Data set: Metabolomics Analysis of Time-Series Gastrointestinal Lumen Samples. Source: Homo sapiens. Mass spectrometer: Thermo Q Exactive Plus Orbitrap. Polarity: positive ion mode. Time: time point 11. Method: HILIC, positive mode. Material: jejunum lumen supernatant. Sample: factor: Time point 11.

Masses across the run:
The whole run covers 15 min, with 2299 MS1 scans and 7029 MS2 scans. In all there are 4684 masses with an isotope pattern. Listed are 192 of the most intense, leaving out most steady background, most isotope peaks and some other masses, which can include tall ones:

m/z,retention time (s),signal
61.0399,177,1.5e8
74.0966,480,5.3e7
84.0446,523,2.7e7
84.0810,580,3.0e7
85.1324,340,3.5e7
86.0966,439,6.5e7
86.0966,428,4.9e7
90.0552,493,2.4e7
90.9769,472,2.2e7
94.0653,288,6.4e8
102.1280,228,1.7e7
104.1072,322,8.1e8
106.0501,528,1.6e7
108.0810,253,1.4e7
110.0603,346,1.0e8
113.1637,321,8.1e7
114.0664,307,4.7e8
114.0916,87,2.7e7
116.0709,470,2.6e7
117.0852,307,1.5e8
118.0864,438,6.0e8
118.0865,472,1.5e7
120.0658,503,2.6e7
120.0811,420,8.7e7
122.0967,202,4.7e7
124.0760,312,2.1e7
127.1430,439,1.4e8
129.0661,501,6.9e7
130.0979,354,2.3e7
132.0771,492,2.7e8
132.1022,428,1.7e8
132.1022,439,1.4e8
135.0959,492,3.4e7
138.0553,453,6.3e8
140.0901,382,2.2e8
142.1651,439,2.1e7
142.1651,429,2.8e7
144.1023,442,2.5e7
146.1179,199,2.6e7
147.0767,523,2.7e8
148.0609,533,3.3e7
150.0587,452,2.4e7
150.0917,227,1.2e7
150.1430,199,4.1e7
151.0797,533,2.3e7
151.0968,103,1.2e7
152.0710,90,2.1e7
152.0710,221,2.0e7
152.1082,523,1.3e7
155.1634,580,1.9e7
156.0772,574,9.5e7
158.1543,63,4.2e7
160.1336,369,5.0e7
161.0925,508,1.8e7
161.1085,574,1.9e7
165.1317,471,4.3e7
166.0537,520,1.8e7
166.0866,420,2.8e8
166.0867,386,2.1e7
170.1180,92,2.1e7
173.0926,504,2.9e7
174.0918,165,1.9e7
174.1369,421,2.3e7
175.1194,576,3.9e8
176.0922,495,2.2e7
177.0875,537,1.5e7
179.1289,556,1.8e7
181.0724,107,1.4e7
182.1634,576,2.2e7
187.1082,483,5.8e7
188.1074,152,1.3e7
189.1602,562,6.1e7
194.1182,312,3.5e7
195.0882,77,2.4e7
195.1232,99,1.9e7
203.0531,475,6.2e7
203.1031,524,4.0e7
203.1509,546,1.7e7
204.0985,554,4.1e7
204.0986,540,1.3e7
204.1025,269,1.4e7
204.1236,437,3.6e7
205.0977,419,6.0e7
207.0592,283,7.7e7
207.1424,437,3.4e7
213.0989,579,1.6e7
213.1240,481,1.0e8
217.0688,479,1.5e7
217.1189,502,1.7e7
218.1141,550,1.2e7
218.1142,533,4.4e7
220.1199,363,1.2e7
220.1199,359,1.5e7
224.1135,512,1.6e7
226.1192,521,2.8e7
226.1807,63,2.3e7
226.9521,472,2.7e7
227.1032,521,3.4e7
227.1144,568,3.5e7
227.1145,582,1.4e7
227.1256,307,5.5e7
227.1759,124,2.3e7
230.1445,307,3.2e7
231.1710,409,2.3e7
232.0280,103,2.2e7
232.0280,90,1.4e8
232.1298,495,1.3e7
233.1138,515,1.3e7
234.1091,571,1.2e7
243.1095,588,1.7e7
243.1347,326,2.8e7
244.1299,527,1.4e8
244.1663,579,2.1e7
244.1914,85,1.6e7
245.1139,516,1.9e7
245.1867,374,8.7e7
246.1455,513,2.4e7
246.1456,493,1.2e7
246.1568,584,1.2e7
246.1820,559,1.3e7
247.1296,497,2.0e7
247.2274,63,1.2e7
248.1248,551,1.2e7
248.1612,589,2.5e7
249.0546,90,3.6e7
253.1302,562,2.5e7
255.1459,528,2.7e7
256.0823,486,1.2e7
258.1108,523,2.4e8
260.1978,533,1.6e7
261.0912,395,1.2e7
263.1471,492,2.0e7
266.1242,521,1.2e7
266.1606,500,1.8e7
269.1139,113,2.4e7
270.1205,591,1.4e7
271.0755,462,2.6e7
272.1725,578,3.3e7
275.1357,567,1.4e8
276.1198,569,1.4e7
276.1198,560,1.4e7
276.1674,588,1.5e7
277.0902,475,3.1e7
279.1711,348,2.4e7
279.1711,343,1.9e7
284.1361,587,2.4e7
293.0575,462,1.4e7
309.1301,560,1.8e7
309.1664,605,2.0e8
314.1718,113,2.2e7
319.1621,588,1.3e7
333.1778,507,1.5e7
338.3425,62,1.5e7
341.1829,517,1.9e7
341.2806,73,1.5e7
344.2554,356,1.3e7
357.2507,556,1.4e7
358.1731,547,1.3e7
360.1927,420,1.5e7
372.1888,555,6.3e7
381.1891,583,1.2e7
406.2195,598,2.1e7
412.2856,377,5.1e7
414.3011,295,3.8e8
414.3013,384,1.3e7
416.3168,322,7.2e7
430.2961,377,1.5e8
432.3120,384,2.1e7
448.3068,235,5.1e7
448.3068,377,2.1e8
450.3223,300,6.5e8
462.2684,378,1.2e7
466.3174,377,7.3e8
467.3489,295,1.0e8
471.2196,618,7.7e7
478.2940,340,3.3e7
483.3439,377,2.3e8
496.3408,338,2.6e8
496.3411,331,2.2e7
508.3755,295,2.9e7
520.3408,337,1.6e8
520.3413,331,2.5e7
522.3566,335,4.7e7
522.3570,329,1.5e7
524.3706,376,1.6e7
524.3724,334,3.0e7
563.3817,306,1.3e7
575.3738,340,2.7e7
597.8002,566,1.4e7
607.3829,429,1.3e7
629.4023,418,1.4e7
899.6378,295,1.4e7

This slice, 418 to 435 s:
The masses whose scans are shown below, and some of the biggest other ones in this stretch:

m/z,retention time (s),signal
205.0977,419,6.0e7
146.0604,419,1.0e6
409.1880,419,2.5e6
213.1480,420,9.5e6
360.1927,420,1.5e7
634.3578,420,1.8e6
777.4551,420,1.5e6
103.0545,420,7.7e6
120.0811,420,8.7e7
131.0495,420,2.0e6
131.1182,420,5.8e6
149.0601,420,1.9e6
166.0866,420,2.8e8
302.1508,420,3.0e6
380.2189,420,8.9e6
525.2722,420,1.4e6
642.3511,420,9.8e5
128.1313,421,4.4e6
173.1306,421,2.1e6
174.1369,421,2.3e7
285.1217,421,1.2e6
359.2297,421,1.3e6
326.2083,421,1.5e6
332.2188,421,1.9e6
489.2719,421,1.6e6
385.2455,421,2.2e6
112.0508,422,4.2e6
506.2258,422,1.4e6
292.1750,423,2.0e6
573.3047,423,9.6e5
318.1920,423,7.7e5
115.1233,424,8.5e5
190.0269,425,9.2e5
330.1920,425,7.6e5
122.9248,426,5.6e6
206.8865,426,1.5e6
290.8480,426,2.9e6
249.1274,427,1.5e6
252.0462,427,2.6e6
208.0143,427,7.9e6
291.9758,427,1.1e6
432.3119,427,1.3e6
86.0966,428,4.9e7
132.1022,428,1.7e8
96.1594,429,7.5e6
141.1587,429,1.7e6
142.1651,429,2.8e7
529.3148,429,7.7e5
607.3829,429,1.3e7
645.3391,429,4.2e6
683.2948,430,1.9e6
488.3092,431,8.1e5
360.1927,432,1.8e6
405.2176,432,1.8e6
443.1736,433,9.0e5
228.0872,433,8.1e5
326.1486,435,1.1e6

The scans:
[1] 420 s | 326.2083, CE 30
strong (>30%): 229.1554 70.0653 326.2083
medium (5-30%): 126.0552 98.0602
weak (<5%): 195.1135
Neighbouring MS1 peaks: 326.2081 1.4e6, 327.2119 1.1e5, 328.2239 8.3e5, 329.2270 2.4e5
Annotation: Tentatively Pro-Pro-Ile, CCC(C)C(NC(=O)C1CCCN1C(=O)C1CCCN1)C(=O)O or a related isomer (C16H27N3O4, [M+H]+). Likely class: Polypeptides.
Chance of each structure for C16H27N3O4 [M+H]+: Pro-Pro-Ile, CCC(C)C(NC(=O)C1CCCN1C(=O)C1CCCN1)C(=O)O (10%); Pro-Pro-Leu, CC(C)CC(NC(=O)C1CCCN1C(=O)C1CCCN1)C(=O)O (8%); other (82%)
Assigned peaks: 70.0653 = C4H8N+; 98.0602 = C5H8NO+; 126.0552 = C6H8NO2+; 195.1135 = C10H15N2O2+; 229.1554 = C11H21N2O3+; 326.2083 = precursor

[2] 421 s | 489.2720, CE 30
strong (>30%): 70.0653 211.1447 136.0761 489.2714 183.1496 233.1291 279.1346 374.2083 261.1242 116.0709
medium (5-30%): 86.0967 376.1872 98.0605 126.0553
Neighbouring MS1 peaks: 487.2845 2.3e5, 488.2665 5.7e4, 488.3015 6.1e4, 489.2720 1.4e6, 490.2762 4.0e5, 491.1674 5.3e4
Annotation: Tentatively CC(C)CC(N)C(=O)N1CCCC1C(=O)NC(Cc1ccc(O)cc1)C(=O)N1CCCC1C(=O)O or a related isomer (C25H36N4O6, [M+H]+). Likely class: Polypeptides.
Assigned peaks: 70.0653 = C4H8N+; 86.0967 = C5H12N+; 98.0605 = C5H8NO+; 116.0709 = C5H10NO2+; 126.0553 = C6H8NO2+; 136.0761 = C8H10NO+; 183.1496 = C10H19N2O+; 211.1447 = C11H19N2O2+; 233.1291 = C13H17N2O2+; 261.1242 = C14H17N2O3+; 279.1346 = C14H19N2O4+; 374.2083 = C20H28N3O4+; 376.1872 = C19H26N3O5+; 489.2714 = precursor

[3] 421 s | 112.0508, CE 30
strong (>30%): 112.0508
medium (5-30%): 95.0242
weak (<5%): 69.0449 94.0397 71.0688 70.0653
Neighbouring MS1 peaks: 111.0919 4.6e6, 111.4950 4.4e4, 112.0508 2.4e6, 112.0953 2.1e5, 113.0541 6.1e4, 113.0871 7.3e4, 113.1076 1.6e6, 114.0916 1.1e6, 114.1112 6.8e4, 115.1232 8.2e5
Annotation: Composition C4H6N3O+; not identified further. Likely class: Diazines.
Assigned peaks: 69.0449 = C3H5N2+; 94.0397 = C4H4N3+; 95.0242 = C4H3N2O+; 112.0508 = precursor

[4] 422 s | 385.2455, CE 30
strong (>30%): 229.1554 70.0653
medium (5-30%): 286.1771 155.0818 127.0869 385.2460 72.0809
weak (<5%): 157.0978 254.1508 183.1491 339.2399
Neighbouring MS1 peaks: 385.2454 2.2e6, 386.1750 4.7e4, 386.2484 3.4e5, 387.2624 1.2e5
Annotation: Likely formula C18H32N4O5 ([M+H]+, ion C18H33N4O5+).
Chance of each structure for C18H32N4O5 [M+H]+: CC(C)CC(NC(=O)C1CCCN1C(=O)CNC(=O)C(N)C(C)C)C(=O)O (in silico) (4%); CCC(C)C(NC(=O)C1CCCN1C(=O)CNC(=O)C(N)C(C)C)C(=O)O (in silico) (4%); CCC(C)C(NC(=O)C1CCCN1C(=O)C(NC(=O)CN)C(C)C)C(=O)O (in silico) (3%); other (89%)
Assigned peaks: 70.0653 = C4H8N+; 72.0809 = C4H10N+; 127.0869 = C6H11N2O+; 155.0818 = C7H11N2O2+; 229.1554 = C11H21N2O3+; 286.1771 = C13H24N3O4+; 385.2460 = precursor

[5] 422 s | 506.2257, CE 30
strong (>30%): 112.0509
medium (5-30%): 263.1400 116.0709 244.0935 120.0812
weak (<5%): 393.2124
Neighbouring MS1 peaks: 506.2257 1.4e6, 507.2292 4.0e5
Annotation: Candidate ion formulas, none certain: C23H32N5O8+, score 0.51. Top candidate: [M+H]+ of C23H31N5O8. Assuming C23H32N5O8+: assigned ions: 263.1400 C14H19N2O3+, 244.0935 C9H14N3O5+, 120.0812 C8H10N+, 116.0709 C5H10NO2+, 112.0509 C4H6N3O+.

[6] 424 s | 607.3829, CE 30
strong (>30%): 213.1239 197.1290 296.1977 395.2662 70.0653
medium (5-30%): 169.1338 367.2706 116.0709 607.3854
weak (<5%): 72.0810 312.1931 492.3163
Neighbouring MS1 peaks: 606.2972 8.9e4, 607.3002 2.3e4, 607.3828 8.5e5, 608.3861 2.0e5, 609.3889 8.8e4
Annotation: Tentatively CC(C)C(NC(=O)C1CCCN1)C(=O)NC(C(=O)NC(C(=O)N1CCCC1C(=O)N1CCCC1C(=O)O)C(C)C)C(C)C or a related isomer (C30H50N6O7, [M+H]+). Likely class: Polypeptides.
Assigned peaks: 70.0653 = C4H8N+; 72.0810 = C4H10N+; 116.0709 = C5H10NO2+; 169.1338 = C9H17N2O+; 197.1290 = C10H17N2O2+; 213.1239 = C10H17N2O3+; 296.1977 = C15H26N3O3+; 395.2662 = C20H35N4O4+; 607.3854 = precursor

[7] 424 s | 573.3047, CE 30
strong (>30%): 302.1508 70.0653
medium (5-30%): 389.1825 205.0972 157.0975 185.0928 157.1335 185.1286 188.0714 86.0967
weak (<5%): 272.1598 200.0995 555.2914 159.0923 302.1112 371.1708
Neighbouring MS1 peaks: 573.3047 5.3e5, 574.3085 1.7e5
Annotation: Likely formula C28H40N6O7 ([M+H]+, ion C28H41N6O7+). Likely class: Polypeptides.
Chance of each structure for C28H40N6O7 [M+H]+: CCC(C)C(N)C(=O)NC(C)C(=O)NC(CO)C(=O)N1CCCC1C(=O)NC(Cc1c[nH]c2ccccc12)C(=O)O (in silico) (14%); other (86%)
Assigned peaks: 70.0653 = C4H8N+; 86.0967 = C5H12N+; 157.0975 = C7H13N2O2+; 157.1335 = C8H17N2O+; 185.0928 = C8H13N2O3+; 185.1286 = C9H17N2O2+; 188.0714 = C11H10NO2+; 205.0972 = C11H13N2O2+; 302.1508 = C16H20N3O3+; 389.1825 = C19H25N4O5+

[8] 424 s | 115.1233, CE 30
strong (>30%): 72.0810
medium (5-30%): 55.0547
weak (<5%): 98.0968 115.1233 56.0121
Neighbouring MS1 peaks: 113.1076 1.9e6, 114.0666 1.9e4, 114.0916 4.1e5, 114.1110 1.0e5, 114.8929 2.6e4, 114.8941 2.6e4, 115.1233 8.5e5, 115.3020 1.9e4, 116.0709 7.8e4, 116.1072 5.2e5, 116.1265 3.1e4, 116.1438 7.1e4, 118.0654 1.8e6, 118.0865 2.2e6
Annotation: Likely formula C6H14N2 ([M+H]+, ion C6H15N2+).
Chance of each structure for C6H14N2 [M+H]+: 2,4,5-trimethylimidazolidine, CC1NC(C)C(C)N1 (4%); 2-methyl-1,3-diazepane, CC1NCCCCN1 (4%); N'-ethenylbutane-1,4-diamine, C=CNCCCCN (4%); 2-(aziridin-1-yl)-2-methylpropan-1-amine, CC(C)(CN)N1CC1 (3%); other (85%)
Assigned peaks: 55.0547 = C4H7+; 72.0810 = C4H10N+; 98.0968 = C6H12N+; 115.1233 = precursor

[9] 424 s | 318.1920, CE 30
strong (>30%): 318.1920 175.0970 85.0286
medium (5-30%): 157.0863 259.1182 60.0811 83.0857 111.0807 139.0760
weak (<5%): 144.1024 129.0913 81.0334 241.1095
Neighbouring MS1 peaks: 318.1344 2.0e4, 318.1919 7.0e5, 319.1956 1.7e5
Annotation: Tentatively the lipid CAR 8:1;O2 (C15H27NO6, [M+H]+).
Assigned peaks: 60.0811 = C3H10N+; 83.0857 = C6H11+; 85.0286 = C4H5O2+; 111.0807 = C7H11O+; 139.0760 = C8H11O2+; 144.1024 = C7H14NO2+; 157.0863 = C8H13O3+; 175.0970 = C8H15O4+; 259.1182 = C12H19O6+; 318.1920 = precursor

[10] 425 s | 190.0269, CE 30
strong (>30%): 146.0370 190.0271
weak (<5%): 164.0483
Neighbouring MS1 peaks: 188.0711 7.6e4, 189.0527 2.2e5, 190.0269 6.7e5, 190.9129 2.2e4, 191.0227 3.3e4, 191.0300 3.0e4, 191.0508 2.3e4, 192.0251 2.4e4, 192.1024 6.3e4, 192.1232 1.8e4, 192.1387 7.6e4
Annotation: Composition C8H9KNO2+; not identified further. This ion alone may not settle the call.
Assigned peaks: 146.0370 = C7H9KN+; 190.0271 = precursor

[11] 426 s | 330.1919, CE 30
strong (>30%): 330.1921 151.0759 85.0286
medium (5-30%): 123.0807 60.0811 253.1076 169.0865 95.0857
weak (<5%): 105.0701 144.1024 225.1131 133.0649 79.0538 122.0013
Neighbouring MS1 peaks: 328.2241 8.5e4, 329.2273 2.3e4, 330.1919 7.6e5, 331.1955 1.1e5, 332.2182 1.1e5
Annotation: [M+H]+ of CAR 9:2;O2, C16H27NO6 (rule-based lipid annotation). The places of the oxygens and of any double bond are not determined.
Assigned peaks: 60.0811 = C3H10N+; 85.0286 = C4H5O2+; 95.0857 = C7H11+; 105.0701 = C8H9+; 123.0807 = C8H11O+; 144.1024 = C7H14NO2+; 151.0759 = C9H11O2+; 169.0865 = C9H13O3+; 225.1131 = C12H17O4+; 253.1076 = C13H17O5+; 330.1921 = precursor

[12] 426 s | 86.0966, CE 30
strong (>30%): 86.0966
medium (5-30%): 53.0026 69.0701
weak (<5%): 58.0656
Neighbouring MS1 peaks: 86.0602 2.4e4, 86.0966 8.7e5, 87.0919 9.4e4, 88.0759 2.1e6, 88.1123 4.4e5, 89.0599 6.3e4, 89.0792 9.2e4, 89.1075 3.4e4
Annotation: Composition C5H12N+; not identified further. Possibly formed in the source.

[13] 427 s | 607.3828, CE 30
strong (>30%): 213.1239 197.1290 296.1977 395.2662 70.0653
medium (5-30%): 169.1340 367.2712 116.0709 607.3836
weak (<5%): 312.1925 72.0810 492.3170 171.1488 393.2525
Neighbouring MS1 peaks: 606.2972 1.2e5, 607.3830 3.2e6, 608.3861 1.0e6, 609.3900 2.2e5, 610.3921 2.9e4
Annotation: Tentatively CC(C)C(NC(=O)C1CCCN1)C(=O)NC(C(=O)NC(C(=O)N1CCCC1C(=O)N1CCCC1C(=O)O)C(C)C)C(C)C or a related isomer (C30H50N6O7, [M+H]+). Likely class: Polypeptides.
Assigned peaks: 70.0653 = C4H8N+; 72.0810 = C4H10N+; 116.0709 = C5H10NO2+; 169.1340 = C9H17N2O+; 197.1290 = C10H17N2O2+; 213.1239 = C10H17N2O3+; 296.1977 = C15H26N3O3+; 312.1925 = C15H26N3O4+; 367.2712 = C19H35N4O3+; 395.2662 = C20H35N4O4+; 607.3836 = precursor

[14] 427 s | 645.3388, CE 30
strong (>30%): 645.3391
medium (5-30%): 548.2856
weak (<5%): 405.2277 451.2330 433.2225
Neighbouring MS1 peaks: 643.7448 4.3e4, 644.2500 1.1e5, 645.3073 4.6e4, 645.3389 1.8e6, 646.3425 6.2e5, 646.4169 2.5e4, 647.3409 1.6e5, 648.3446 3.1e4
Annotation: Comes out with scan 6, and together they fit one molecule, C30H50N6O7, as [M+H]+ there and [M+K]+ here. Tentatively CC(C)C(NC(=O)C1CCCN1)C(=O)NC(C(=O)NC(C(=O)N1CCCC1C(=O)N1CCCC1C(=O)O)C(C)C)C(C)C or a related isomer (C30H50N6O7, [M+K]+). Likely class: Polypeptides. This ion alone may not settle the call.
Assigned peaks: 451.2330 = C20H36KN4O5+; 548.2856 = C25H43KN5O6+; 645.3391 = precursor

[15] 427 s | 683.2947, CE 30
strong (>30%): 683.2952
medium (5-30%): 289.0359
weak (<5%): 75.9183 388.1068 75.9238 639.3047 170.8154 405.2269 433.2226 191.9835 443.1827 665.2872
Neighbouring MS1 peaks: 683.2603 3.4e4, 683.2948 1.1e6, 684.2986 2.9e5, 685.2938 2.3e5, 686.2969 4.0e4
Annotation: No confident match or formula.

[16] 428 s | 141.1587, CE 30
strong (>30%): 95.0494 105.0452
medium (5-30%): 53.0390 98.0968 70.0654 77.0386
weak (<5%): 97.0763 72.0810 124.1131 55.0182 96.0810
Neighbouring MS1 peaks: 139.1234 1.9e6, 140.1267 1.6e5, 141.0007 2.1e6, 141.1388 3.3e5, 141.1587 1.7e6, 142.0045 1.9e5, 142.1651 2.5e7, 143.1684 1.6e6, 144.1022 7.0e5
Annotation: Not annotated. The spectrum may be mixed.

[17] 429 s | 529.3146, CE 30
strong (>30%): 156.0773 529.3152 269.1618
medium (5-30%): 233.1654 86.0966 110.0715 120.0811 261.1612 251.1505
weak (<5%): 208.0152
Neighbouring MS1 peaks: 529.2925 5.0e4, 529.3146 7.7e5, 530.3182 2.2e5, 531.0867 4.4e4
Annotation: Composition C27H41N6O5+; not identified further. Likely class: Polypeptides.
Assigned peaks: 86.0966 = C5H12N+; 110.0715 = C5H8N3+; 120.0811 = C8H10N+; 156.0773 = C6H10N3O2+; 233.1654 = C14H21N2O+; 251.1505 = C12H19N4O2+; 261.1612 = C15H21N2O2+; 269.1618 = C12H21N4O3+; 529.3152 = precursor

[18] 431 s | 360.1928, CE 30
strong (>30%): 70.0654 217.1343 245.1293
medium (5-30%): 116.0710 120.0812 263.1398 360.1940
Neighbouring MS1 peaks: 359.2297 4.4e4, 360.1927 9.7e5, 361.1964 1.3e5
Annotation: [M+H]+ of C19H25N3O4; probably Pro-Phe-Pro, O=C(NC(Cc1ccccc1)C(=O)N1CCCC1C(=O)O)C1CCCN1 or a near isomer. Likely class: Polypeptides.
Assigned peaks: 70.0654 = C4H8N+; 116.0710 = C5H10NO2+; 120.0812 = C8H10N+; 217.1343 = C13H17N2O+; 245.1293 = C14H17N2O2+; 263.1398 = C14H19N2O3+; 360.1940 = precursor

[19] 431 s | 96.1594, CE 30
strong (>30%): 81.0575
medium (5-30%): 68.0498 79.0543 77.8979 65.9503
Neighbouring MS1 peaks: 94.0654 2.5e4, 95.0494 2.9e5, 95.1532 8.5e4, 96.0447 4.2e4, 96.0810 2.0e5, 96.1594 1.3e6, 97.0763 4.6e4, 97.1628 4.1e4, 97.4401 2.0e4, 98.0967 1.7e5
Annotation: No annotation.

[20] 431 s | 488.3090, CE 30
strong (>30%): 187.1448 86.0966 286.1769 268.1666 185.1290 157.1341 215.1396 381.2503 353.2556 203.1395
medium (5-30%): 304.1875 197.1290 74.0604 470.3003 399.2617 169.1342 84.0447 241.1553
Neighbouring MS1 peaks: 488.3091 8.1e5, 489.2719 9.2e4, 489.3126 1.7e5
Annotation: Likely formula C22H41N5O7 ([M+H]+, ion C22H42N5O7+). Likely class: Carboxylic acids and derivatives.
Chance of each structure for C22H41N5O7 [M+H]+: CC(C)CC(NC(=O)C(C)N)C(=O)NC(C(=O)NC(CC(C)C)C(=O)NC(C)C(=O)O)C(C)O (in silico) (12%); other (88%)
Assigned peaks: 74.0604 = C3H8NO+; 84.0447 = C4H6NO+; 86.0966 = C5H12N+; 157.1341 = C8H17N2O+; 169.1342 = C9H17N2O+; 185.1290 = C9H17N2O2+; 187.1448 = C9H19N2O2+; 197.1290 = C10H17N2O2+; 203.1395 = C9H19N2O3+; 215.1396 = C10H19N2O3+; 241.1553 = C12H21N2O3+; 268.1666 = C13H22N3O3+; 286.1769 = C13H24N3O4+; 304.1875 = C13H26N3O5+; 353.2556 = C18H33N4O3+; 381.2503 = C19H33N4O4+; 399.2617 = C19H35N4O5+

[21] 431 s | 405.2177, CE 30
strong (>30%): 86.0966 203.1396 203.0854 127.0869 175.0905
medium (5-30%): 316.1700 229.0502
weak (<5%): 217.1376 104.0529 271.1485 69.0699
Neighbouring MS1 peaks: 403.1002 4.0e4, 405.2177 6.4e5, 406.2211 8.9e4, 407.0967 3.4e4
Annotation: Likely formula C17H32N4O5S ([M+H]+, ion C17H33N4O5S+). Likely class: Polypeptides.
Assigned peaks: 86.0966 = C5H12N+; 127.0869 = C6H11N2O+; 175.0905 = C7H15N2OS+; 203.1396 = C9H19N2O3+; 217.1376 = C10H21N2OS+; 316.1700 = C14H26N3O3S+

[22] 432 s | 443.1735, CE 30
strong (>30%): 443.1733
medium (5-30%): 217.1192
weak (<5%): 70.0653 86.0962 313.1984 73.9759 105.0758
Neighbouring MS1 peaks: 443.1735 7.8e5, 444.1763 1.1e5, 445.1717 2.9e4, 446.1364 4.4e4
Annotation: Elutes with scan 21, and the two masses fit one molecule, C17H32N4O5S, as [M+H]+ there and [M+K]+ here. So this ion is probably C17H32KN4O5S+.
Assigned peaks: 70.0653 = C4H8N+; 86.0962 = C5H12N+; 217.1192 = C9H17N2O4+; 443.1733 = precursor

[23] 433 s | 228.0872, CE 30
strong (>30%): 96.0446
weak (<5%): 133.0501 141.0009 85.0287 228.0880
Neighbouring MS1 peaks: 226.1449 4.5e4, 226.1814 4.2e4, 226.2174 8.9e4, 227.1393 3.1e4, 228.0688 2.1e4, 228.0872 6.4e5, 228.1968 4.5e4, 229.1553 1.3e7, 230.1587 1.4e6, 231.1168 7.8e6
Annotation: Composition C10H14NO5+; not identified further.
Assigned peaks: 96.0446 = C5H6NO+; 228.0880 = precursor

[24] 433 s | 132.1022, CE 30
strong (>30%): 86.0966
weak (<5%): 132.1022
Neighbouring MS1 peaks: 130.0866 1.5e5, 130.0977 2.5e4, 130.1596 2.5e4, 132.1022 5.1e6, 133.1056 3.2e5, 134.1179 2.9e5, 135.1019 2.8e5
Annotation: Likely formula C6H13NO2 ([M+H]+, ion C6H14NO2+). Likely class: Carboxylic acids and derivatives.
Chance of each structure for C6H13NO2 [M+H]+: Leucine, CC(C)CC(N)C(=O)O (27%); Isoleucine, CCC(C)C(N)C(=O)O (5%); other (68%)
Assigned peaks: 86.0966 = C5H12N+; 132.1022 = precursor

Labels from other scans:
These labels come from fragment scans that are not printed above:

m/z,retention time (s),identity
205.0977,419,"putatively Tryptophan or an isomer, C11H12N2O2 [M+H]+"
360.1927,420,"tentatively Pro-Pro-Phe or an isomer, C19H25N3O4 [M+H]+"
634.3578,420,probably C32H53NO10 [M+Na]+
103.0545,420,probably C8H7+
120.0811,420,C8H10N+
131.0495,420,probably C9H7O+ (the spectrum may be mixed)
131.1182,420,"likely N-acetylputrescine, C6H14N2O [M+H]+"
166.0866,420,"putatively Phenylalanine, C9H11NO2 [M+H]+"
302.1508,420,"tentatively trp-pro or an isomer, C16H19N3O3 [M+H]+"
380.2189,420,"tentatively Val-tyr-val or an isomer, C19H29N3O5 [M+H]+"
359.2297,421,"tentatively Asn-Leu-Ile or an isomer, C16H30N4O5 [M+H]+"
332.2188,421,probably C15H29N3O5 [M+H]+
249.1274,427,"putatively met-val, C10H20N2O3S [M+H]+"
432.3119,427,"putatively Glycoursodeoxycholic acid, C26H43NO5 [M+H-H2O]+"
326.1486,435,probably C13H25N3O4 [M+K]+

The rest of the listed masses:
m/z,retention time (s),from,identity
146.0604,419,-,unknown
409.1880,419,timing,probably [2M+H]+ of the molecule that gives 205.0977 (putatively Tryptophan or an isomer)
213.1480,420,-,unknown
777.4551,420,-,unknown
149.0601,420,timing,probably [M+H-NH3]+ of the molecule that gives 166.0866 (putatively Phenylalanine)
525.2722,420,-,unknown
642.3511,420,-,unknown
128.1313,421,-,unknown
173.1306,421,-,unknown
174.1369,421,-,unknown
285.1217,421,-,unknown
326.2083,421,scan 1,"tentatively Pro-Pro-Ile or an isomer, C16H27N3O4 [M+H]+"
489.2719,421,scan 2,"tentatively CC(C)CC(N)C(=O)N1CCCC1C(=O)NC(Cc1ccc(O)cc1)C(=O)N1CCCC1C(=O)O or an isomer, C25H36N4O6 [M+H]+"
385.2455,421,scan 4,probably C18H32N4O5 [M+H]+
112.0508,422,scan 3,C4H6N3O+
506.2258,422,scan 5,unknown
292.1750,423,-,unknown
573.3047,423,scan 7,probably C28H40N6O7 [M+H]+
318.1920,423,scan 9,"tentatively CAR 8:1;O2, C15H27NO6 [M+H]+"
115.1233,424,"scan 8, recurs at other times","probably C6H14N2 [M+H]+ (perhaps background, or a peak's tail)"
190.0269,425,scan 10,probably C8H9KNO2+
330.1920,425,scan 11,"CAR 9:2;O2, C16H27NO6 [M+H]+"
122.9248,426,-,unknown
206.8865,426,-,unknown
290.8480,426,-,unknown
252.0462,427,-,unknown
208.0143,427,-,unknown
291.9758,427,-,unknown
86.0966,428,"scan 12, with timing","C5H12N+, probably an in-source fragment of the molecule that gives 132.1022 (C6H13NO2)"
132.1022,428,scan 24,probably C6H13NO2 [M+H]+
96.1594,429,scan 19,unknown
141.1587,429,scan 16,unknown
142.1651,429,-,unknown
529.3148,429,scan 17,C27H41N6O5+
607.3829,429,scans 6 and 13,"tentatively CC(C)C(NC(=O)C1CCCN1)C(=O)NC(C(=O)NC(C(=O)N1CCCC1C(=O)N1CCCC1C(=O)O)C(C)C)C(C)C or an isomer, C30H50N6O7 [M+H]+"
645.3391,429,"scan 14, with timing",probably [M+K]+ of the molecule that gives 607.3829 (C30H50N6O7)
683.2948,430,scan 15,unknown
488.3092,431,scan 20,probably C22H41N5O7 [M+H]+
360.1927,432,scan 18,"likely Pro-Phe-Pro or an isomer, C19H25N3O4 [M+H]+"
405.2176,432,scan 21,probably C17H32N4O5S [M+H]+
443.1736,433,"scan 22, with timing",probably [M+K]+ of the molecule that gives 405.2176 (C17H32N4O5S)
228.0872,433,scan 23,C10H14NO5+

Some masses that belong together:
- At 419 s, 2 masses probably come from one molecule, putatively Tryptophan or an isomer (C11H12N2O2): 205.0977 [M+H]+ and 409.1880 [2M+H]+.
- At 420 s, 2 masses probably come from one molecule, putatively Phenylalanine (C9H11NO2): 166.0866 [M+H]+ and 149.0601 [M+H-NH3]+.
- At 428 s, 2 masses probably come from one molecule, C6H13NO2: 132.1022 [M+H]+ and 86.0966 fragment.
- At 429 s, 2 masses probably come from one molecule, tentatively CC(C)C(NC(=O)C1CCCN1)C(=O)NC(C(=O)NC(C(=O)N1CCCC1C(=O)N1CCCC1C(=O)O)C(C)C)C(C)C or an isomer (C30H50N6O7): 607.3829 [M+H]+ and 645.3391 [M+K]+.
- At 432 s, 2 masses probably come from one molecule, C17H32N4O5S: 405.2176 [M+H]+ and 443.1736 [M+K]+.